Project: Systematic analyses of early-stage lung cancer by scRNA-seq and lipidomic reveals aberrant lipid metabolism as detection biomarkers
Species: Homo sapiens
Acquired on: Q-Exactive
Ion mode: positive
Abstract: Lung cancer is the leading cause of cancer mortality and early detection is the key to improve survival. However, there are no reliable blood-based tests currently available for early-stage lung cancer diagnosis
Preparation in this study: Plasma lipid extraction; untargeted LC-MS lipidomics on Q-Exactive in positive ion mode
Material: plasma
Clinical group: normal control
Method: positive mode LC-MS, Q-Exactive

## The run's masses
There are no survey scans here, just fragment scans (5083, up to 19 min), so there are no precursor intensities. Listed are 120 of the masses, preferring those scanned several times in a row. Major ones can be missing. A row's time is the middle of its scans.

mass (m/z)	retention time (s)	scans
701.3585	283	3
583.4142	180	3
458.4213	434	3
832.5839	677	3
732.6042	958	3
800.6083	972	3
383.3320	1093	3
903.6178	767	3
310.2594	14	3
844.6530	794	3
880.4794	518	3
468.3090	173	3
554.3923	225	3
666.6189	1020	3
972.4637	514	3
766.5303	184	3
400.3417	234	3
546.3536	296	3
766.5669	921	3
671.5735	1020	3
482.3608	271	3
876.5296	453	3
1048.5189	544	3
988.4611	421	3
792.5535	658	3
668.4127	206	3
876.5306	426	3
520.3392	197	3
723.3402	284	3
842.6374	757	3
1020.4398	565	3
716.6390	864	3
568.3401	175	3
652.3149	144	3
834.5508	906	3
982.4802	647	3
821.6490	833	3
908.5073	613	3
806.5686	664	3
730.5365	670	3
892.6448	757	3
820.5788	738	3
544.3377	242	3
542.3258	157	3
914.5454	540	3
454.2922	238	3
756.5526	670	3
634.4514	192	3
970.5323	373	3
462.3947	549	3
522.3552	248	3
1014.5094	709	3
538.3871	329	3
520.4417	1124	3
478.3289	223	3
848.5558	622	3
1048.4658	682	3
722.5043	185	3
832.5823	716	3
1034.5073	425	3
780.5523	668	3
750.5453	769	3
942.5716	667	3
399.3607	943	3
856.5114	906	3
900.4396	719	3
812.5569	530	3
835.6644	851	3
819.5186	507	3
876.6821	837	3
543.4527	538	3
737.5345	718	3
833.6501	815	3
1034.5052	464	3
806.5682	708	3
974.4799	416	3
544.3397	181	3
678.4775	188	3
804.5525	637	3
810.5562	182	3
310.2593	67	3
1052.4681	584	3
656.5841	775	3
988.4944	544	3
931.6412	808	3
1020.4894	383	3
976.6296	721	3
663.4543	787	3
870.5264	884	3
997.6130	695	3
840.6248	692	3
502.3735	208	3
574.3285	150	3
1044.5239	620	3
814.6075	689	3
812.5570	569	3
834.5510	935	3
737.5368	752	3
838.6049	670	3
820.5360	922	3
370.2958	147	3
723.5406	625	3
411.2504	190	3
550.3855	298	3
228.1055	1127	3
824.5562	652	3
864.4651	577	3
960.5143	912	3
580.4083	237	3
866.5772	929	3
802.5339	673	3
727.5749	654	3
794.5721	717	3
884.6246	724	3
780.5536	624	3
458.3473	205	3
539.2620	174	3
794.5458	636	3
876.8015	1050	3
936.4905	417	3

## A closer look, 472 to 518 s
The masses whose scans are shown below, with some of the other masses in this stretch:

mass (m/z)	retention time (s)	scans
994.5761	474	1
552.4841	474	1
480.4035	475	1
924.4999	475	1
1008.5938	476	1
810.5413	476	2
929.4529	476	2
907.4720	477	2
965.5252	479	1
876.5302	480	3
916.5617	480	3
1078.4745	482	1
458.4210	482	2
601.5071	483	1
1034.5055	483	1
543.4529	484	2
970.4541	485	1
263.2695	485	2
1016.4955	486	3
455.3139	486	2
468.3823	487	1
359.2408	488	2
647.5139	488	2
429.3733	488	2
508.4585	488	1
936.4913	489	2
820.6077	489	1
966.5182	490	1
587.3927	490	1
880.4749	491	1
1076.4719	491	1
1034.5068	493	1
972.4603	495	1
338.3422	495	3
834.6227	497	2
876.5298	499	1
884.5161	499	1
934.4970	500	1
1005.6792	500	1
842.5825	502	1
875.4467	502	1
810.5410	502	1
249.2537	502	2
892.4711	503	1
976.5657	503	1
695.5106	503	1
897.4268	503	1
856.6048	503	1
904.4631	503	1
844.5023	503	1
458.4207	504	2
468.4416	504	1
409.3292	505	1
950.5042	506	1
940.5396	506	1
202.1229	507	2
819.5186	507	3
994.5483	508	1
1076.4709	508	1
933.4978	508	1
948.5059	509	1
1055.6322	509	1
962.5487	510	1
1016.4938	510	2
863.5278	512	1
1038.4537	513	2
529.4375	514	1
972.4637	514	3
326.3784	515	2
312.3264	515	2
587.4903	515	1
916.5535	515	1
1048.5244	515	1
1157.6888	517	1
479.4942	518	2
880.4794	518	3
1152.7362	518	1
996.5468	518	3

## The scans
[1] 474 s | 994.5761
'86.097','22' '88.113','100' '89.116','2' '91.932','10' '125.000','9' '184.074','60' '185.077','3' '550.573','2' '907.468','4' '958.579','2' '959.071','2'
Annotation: Fragments with one fitting formula: 88.113 C5H14N+, 86.097 C5H12N+.

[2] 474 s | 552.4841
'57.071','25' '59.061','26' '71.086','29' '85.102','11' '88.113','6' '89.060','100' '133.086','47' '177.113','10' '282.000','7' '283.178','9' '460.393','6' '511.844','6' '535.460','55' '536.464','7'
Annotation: Tentatively CCCCCCCCCCCCCCCCCCOCCOCCOCCOCCOCCOCCO or a related isomer (C30H62O7, [M+NH4]+). Confidence 0.64. Class: Organooxygen compounds.
Peak assignments: 535.460 C30H63O7+ (NH3 lost) | 283.178 C12H27O7+ | 85.102 C6H13+ | 71.086 C5H11+ | 57.071 C4H9+

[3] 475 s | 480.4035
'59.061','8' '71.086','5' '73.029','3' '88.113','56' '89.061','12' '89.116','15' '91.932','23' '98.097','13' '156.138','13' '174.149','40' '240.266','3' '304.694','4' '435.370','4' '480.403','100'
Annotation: Ion formula C27H55NNaO4+; adduct and structure open. This ion alone may not settle the call. Confidence 0.95.
Peak assignments: 480.403 C27H55NNaO4+ (precursor) | 174.149 C9H20NO2+ | 156.138 C9H18NO+ | 98.097 C6H12N+ | 88.113 C5H14N+ | 73.029 C3H5O2+ | 71.086 C5H11+

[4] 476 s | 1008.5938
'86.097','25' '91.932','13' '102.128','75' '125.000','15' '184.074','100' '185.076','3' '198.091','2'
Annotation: Fragments with one fitting formula: 102.128 C6H16N+, 86.097 C5H12N+.

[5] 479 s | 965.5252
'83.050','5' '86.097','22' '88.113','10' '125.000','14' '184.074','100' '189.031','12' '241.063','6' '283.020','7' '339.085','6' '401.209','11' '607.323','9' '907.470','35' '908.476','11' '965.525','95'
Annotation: Fragments with one fitting formula: 88.113 C5H14N+, 86.097 C5H12N+.

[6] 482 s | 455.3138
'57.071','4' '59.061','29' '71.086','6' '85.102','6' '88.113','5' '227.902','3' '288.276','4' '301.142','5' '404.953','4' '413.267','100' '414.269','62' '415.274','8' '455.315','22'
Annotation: Best ion formula, uncertain: C27H44NaO4+. Confidence 0.58.
Peak assignments: 455.315 C27H44NaO4+ (precursor) | 413.267 C24H38NaO4+ (C3H6 lost) | 301.142 C16H22NaO4+ (C11H22 lost) | 85.102 C6H13+ | 71.086 C5H11+
Possible structures for C27H44O4 [M+Na]+ (probability): 1-O-hexadecyl 2-O-propan-2-yl benzene-1,2-dicarboxylate, CCCCCCCCCCCCCCCCOC(=O)c1ccccc1C(=O)OC(C)C: 0.29 | other: 0.71

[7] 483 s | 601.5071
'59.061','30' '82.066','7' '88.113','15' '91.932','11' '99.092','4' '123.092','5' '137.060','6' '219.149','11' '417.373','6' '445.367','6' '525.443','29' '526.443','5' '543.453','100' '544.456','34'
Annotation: Fragments with one fitting formula: 88.113 C5H14N+, 82.066 C5H8N+, 59.061 C2H7N2+.

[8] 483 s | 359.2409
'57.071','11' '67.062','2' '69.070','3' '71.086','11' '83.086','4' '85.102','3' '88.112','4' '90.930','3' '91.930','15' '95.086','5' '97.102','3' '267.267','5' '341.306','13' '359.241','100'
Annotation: Ion formula C17H36NaO6+; adduct and structure open. This ion alone may not settle the call.

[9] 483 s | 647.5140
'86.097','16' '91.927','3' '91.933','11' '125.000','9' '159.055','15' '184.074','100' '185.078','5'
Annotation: sphingomyelin; SM 30:1;O2; C35H71N2O6P; [M+H]+.
Peak assignments: 159.055 C9H7N2O+ | 125.000 C2H6O4P+ | 86.097 C5H12N+

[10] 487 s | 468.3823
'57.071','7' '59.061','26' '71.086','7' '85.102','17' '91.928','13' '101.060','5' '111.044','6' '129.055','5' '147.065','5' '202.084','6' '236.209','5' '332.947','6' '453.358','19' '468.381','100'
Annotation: Fragments with one fitting formula: 85.102 C6H13+, 71.086 C5H11+, 59.061 C2H7N2+, 57.071 C4H9+.

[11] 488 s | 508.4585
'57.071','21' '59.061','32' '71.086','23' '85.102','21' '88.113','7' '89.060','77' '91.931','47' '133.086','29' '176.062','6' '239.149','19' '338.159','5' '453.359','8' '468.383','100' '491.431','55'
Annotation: Likely formula C28H58O6 ([M+NH4]+, ion C28H62NO6+). Confidence 0.75.
Peak assignments: 491.431 C28H59O6+ (NH3 lost) | 239.149 C10H23O6+ | 85.102 C6H13+ | 71.086 C5H11+ | 57.071 C4H9+
Possible structures for C28H58O6 [M+NH4]+ (probability): 2-[2-[2-[2-(2-octadecoxyethoxy)ethoxy]ethoxy]ethoxy]ethanol, CCCCCCCCCCCCCCCCCCOCCOCCOCCOCCOCCO: 0.49 | other: 0.51

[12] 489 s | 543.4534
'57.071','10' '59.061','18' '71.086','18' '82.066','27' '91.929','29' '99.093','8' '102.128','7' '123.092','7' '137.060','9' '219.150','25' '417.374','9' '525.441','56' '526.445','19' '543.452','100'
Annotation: Fragments with one fitting formula: 123.092 C7H11N2+, 102.128 C6H16N+, 99.093 C5H11N2+, 82.066 C5H8N+, 71.086 C5H11+, 59.061 C2H7N2+, 57.071 C4H9+.

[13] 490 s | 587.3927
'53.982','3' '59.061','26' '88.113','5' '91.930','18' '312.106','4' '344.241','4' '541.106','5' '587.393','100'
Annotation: Best ion formula, uncertain: C33H56NaO7+. This ion alone may not settle the call.

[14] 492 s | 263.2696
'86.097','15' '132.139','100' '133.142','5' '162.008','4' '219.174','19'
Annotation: Best ion formula, uncertain: C14H35N2O2+. Confidence 0.78.
Peak assignments: 132.139 C7H18NO+ (C7H17NO lost) | 86.097 C5H12N+

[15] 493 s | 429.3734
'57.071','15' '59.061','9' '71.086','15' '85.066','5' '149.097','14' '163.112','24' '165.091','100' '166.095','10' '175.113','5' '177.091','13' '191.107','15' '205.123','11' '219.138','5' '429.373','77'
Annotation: Ion formula C29H49O2+; adduct and structure open. Confidence 0.98. Class: Prenol lipids.
Peak assignments: 429.373 C29H49O2+ (precursor) | 219.138 C14H19O2+ | 205.123 C13H17O2+ | 191.107 C12H15O2+ | 177.091 C11H13O2+ | 175.113 C12H15O+ | 165.091 C10H13O2+ | 163.112 C11H15O+ | 149.097 C10H13O+ | 85.066 C5H9O+ | 71.086 C5H11+ | 57.071 C4H9+
Possible structures for C29H48O2 [M+H]+ (probability): Cc1c(C)c2c(c(C)c1O)CCC(C)(C=CCC(C)CCCC(C)CCCC(C)C)O2: 0.26 | other: 0.74

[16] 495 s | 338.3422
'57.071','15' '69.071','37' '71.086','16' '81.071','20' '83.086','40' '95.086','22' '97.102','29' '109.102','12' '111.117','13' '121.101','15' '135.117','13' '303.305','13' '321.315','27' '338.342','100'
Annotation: Likely formula C22H43NO ([M+H]+, ion C22H44NO+). Confidence 0.94.
Peak assignments: 338.342 C22H44NO+ (precursor) | 321.315 C22H41O+ (NH3 lost) | 303.305 C22H39+ (H2O + NH3 lost) | 135.117 C10H15+ | 121.101 C9H13+ | 111.117 C8H15+ | 109.102 C8H13+ | 97.102 C7H13+ | 95.086 C7H11+ | 83.086 C6H11+ | 81.071 C6H9+ | 71.086 C5H11+ | 69.071 C5H9+ | 57.071 C4H9+

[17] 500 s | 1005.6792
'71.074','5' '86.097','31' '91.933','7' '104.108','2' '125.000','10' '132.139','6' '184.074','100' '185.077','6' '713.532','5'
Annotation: Fragments with one fitting formula: 132.139 C7H18NO+, 86.097 C5H12N+.

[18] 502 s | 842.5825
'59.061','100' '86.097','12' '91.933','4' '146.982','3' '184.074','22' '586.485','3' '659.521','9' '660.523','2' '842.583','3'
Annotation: Fragments with one fitting formula: 86.097 C5H12N+, 59.061 C2H7N2+.

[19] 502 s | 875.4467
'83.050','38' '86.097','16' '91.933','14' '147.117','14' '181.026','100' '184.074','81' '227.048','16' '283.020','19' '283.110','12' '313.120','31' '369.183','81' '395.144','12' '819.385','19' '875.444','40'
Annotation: Losses from the precursor: C4H8 to 819.385. Fragments with one fitting formula: 86.097 C5H12N+.

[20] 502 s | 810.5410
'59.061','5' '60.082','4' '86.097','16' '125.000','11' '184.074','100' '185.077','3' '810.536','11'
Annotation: Fragments with one fitting formula: 86.097 C5H12N+, 59.061 C2H7N2+.

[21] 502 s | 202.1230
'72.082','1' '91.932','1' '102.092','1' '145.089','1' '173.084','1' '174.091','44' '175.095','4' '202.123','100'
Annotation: Tentatively 6-ethoxy-2,4-dimethylquinoline, CCOc1ccc2nc(C)cc(C)c2c1 (C13H15NO, [M+H]+). Confidence 0.66.
Peak assignments: 202.123 C13H16NO+ (precursor) | 174.091 C11H12NO+ (C2H4 lost)
Possible structures for C13H15NO [M+H]+ (probability): 6-ethoxy-2,4-dimethylquinoline, CCOc1ccc2nc(C)cc(C)c2c1: 0.66 | other: 0.34

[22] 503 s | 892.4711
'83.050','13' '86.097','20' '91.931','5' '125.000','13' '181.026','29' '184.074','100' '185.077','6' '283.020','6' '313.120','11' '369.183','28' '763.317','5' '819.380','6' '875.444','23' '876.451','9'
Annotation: Losses from the precursor: NH3 to 875.444. Fragments with one fitting formula: 86.097 C5H12N+.

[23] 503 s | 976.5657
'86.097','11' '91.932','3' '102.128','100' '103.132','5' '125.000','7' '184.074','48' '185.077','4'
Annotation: Fragments with one fitting formula: 102.128 C6H16N+, 86.097 C5H12N+.

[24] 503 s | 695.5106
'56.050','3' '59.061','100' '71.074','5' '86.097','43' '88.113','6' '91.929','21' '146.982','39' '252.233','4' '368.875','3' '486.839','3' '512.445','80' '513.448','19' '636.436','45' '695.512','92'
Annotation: Likely formula C37H73N2O6P ([M+Na]+, ion C37H73N2NaO6P+). Confidence 0.79.
Peak assignments: 695.512 C37H73N2NaO6P+ (precursor) | 636.436 C34H64NNaO6P+ (C3H9N lost) | 88.113 C5H14N+ | 86.097 C5H12N+ | 59.061 C2H7N2+

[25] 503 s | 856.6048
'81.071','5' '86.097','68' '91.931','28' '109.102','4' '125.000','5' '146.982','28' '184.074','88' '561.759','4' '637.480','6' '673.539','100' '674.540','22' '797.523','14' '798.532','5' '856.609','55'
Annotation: Likely formula C45H88NO10P ([M+Na]+, ion C45H88NNaO10P+). This ion alone may not settle the call. Confidence 0.75.
Peak assignments: 856.609 C45H88NNaO10P+ (precursor) | 798.532 C41H78NNaO10P+ (C4H10 lost) | 637.480 C34H70O8P+ | 146.982 C2H5NaO4P+ | 86.097 C5H12N+ | 81.071 C6H9+

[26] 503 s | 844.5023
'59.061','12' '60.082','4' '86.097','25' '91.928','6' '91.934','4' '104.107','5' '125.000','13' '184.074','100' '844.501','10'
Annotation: Fragments with one fitting formula: 86.097 C5H12N+, 59.061 C2H7N2+.

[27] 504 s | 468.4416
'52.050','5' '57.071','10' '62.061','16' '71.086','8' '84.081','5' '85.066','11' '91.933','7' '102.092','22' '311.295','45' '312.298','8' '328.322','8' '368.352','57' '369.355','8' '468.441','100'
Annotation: Likely formula C29H57NO3 ([M+H]+, ion C29H58NO3+). Confidence 0.94.
Peak assignments: 468.441 C29H58NO3+ (precursor) | 368.352 C23H46NO2+ (C6H12O lost) | 328.322 C20H42NO2+ (C9H16O lost) | 311.295 C20H39O2+ (C9H19NO lost) | 102.092 C5H12NO+ | 85.066 C5H9O+ | 84.081 C5H10N+ | 71.086 C5H11+ | 62.061 C2H8NO+ | 57.071 C4H9+
Possible structures for C29H57NO3 [M+H]+ (probability): CCCCCCCCCCCCCCCCCC(=O)OCCN1C(C)(C)CC(O)CC1(C)C: 0.49 | other: 0.51

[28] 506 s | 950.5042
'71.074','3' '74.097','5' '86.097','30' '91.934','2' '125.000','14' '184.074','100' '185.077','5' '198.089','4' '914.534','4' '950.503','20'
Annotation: Fragments with one fitting formula: 86.097 C5H12N+, 74.097 C4H12N+.

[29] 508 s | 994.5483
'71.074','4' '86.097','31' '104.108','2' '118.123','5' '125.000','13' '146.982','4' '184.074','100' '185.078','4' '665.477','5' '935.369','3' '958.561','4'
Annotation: Fragments with one fitting formula: 118.123 C6H16NO+, 86.097 C5H12N+.

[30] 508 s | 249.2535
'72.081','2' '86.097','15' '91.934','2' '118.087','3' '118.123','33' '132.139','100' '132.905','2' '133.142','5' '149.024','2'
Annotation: Fragments with one fitting formula: 132.139 C7H18NO+, 118.123 C6H16NO+.

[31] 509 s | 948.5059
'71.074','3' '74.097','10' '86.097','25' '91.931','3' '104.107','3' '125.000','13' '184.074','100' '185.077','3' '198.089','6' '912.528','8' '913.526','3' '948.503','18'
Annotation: Fragments with one fitting formula: 86.097 C5H12N+, 74.097 C4H12N+.

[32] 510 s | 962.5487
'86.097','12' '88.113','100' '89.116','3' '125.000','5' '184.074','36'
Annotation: Best ion formula, uncertain: C50H86KNO12P+. Confidence 0.50.
Peak assignments: 88.113 C5H14N+ | 86.097 C5H12N+

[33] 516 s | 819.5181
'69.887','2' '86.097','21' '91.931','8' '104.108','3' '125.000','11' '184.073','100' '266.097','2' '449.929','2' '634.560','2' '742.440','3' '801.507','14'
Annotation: Losses from the precursor: H2O to 801.507. Fragments with one fitting formula: 86.097 C5H12N+.

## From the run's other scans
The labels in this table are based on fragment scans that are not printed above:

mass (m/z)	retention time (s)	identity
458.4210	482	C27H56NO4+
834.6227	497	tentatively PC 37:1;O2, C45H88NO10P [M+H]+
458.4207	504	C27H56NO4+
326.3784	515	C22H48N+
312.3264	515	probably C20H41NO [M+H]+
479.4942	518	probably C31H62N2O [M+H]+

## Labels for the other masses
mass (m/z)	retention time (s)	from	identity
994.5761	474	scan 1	not assigned
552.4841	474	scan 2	tentatively CCCCCCCCCCCCCCCCCCOCCOCCOCCOCCOCCOCCO or an isomer, C30H62O7 [M+NH4]+, usually a lab contaminant
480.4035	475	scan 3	probably C27H55NNaO4+
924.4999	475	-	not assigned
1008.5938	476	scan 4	not assigned
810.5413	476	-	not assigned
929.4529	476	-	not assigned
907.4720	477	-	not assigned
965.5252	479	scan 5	not assigned
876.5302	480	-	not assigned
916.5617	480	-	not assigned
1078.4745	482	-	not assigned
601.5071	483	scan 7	not assigned
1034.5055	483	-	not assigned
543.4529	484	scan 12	not assigned
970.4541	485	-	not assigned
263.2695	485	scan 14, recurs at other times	tentatively C14H35N2O2+ (perhaps background, or a peak's tail)
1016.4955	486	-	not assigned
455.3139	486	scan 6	tentatively C27H44NaO4+
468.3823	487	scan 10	not assigned
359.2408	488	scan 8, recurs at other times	probably C17H36NaO6+ (perhaps background, or a peak's tail)
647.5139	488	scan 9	SM 30:1;O2, C35H71N2O6P [M+H]+
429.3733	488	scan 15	C29H49O2+
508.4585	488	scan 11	probably C28H58O6 [M+NH4]+
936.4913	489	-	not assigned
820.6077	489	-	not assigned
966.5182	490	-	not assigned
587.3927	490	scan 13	tentatively C33H56NaO7+
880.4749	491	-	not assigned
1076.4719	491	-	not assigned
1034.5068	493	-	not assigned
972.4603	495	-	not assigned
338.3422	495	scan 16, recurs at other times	probably C22H43NO [M+H]+ (perhaps background, or a peak's tail)
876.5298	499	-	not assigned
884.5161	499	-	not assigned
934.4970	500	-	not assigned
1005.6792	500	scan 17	not assigned
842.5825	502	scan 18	not assigned
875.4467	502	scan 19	not assigned
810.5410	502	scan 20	not assigned
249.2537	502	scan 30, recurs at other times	not assigned (perhaps background, or a peak's tail)
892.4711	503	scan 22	not assigned
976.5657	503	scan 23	not assigned
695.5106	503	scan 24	probably C37H73N2O6P [M+Na]+
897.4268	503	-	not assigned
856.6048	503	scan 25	probably C45H88NO10P [M+Na]+
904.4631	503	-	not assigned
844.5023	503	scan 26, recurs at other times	not assigned (perhaps background, or a peak's tail)
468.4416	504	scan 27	probably C29H57NO3 [M+H]+
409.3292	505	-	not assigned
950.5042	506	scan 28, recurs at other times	not assigned (perhaps background, or a peak's tail)
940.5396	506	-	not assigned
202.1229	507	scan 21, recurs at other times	tentatively 6-ethoxy-2,4-dimethylquinoline, C13H15NO [M+H]+ (perhaps background, or a peak's tail)
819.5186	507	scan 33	not assigned
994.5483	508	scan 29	not assigned
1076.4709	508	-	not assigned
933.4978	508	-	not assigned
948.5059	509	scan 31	not assigned
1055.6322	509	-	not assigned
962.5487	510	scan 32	tentatively C50H86KNO12P+
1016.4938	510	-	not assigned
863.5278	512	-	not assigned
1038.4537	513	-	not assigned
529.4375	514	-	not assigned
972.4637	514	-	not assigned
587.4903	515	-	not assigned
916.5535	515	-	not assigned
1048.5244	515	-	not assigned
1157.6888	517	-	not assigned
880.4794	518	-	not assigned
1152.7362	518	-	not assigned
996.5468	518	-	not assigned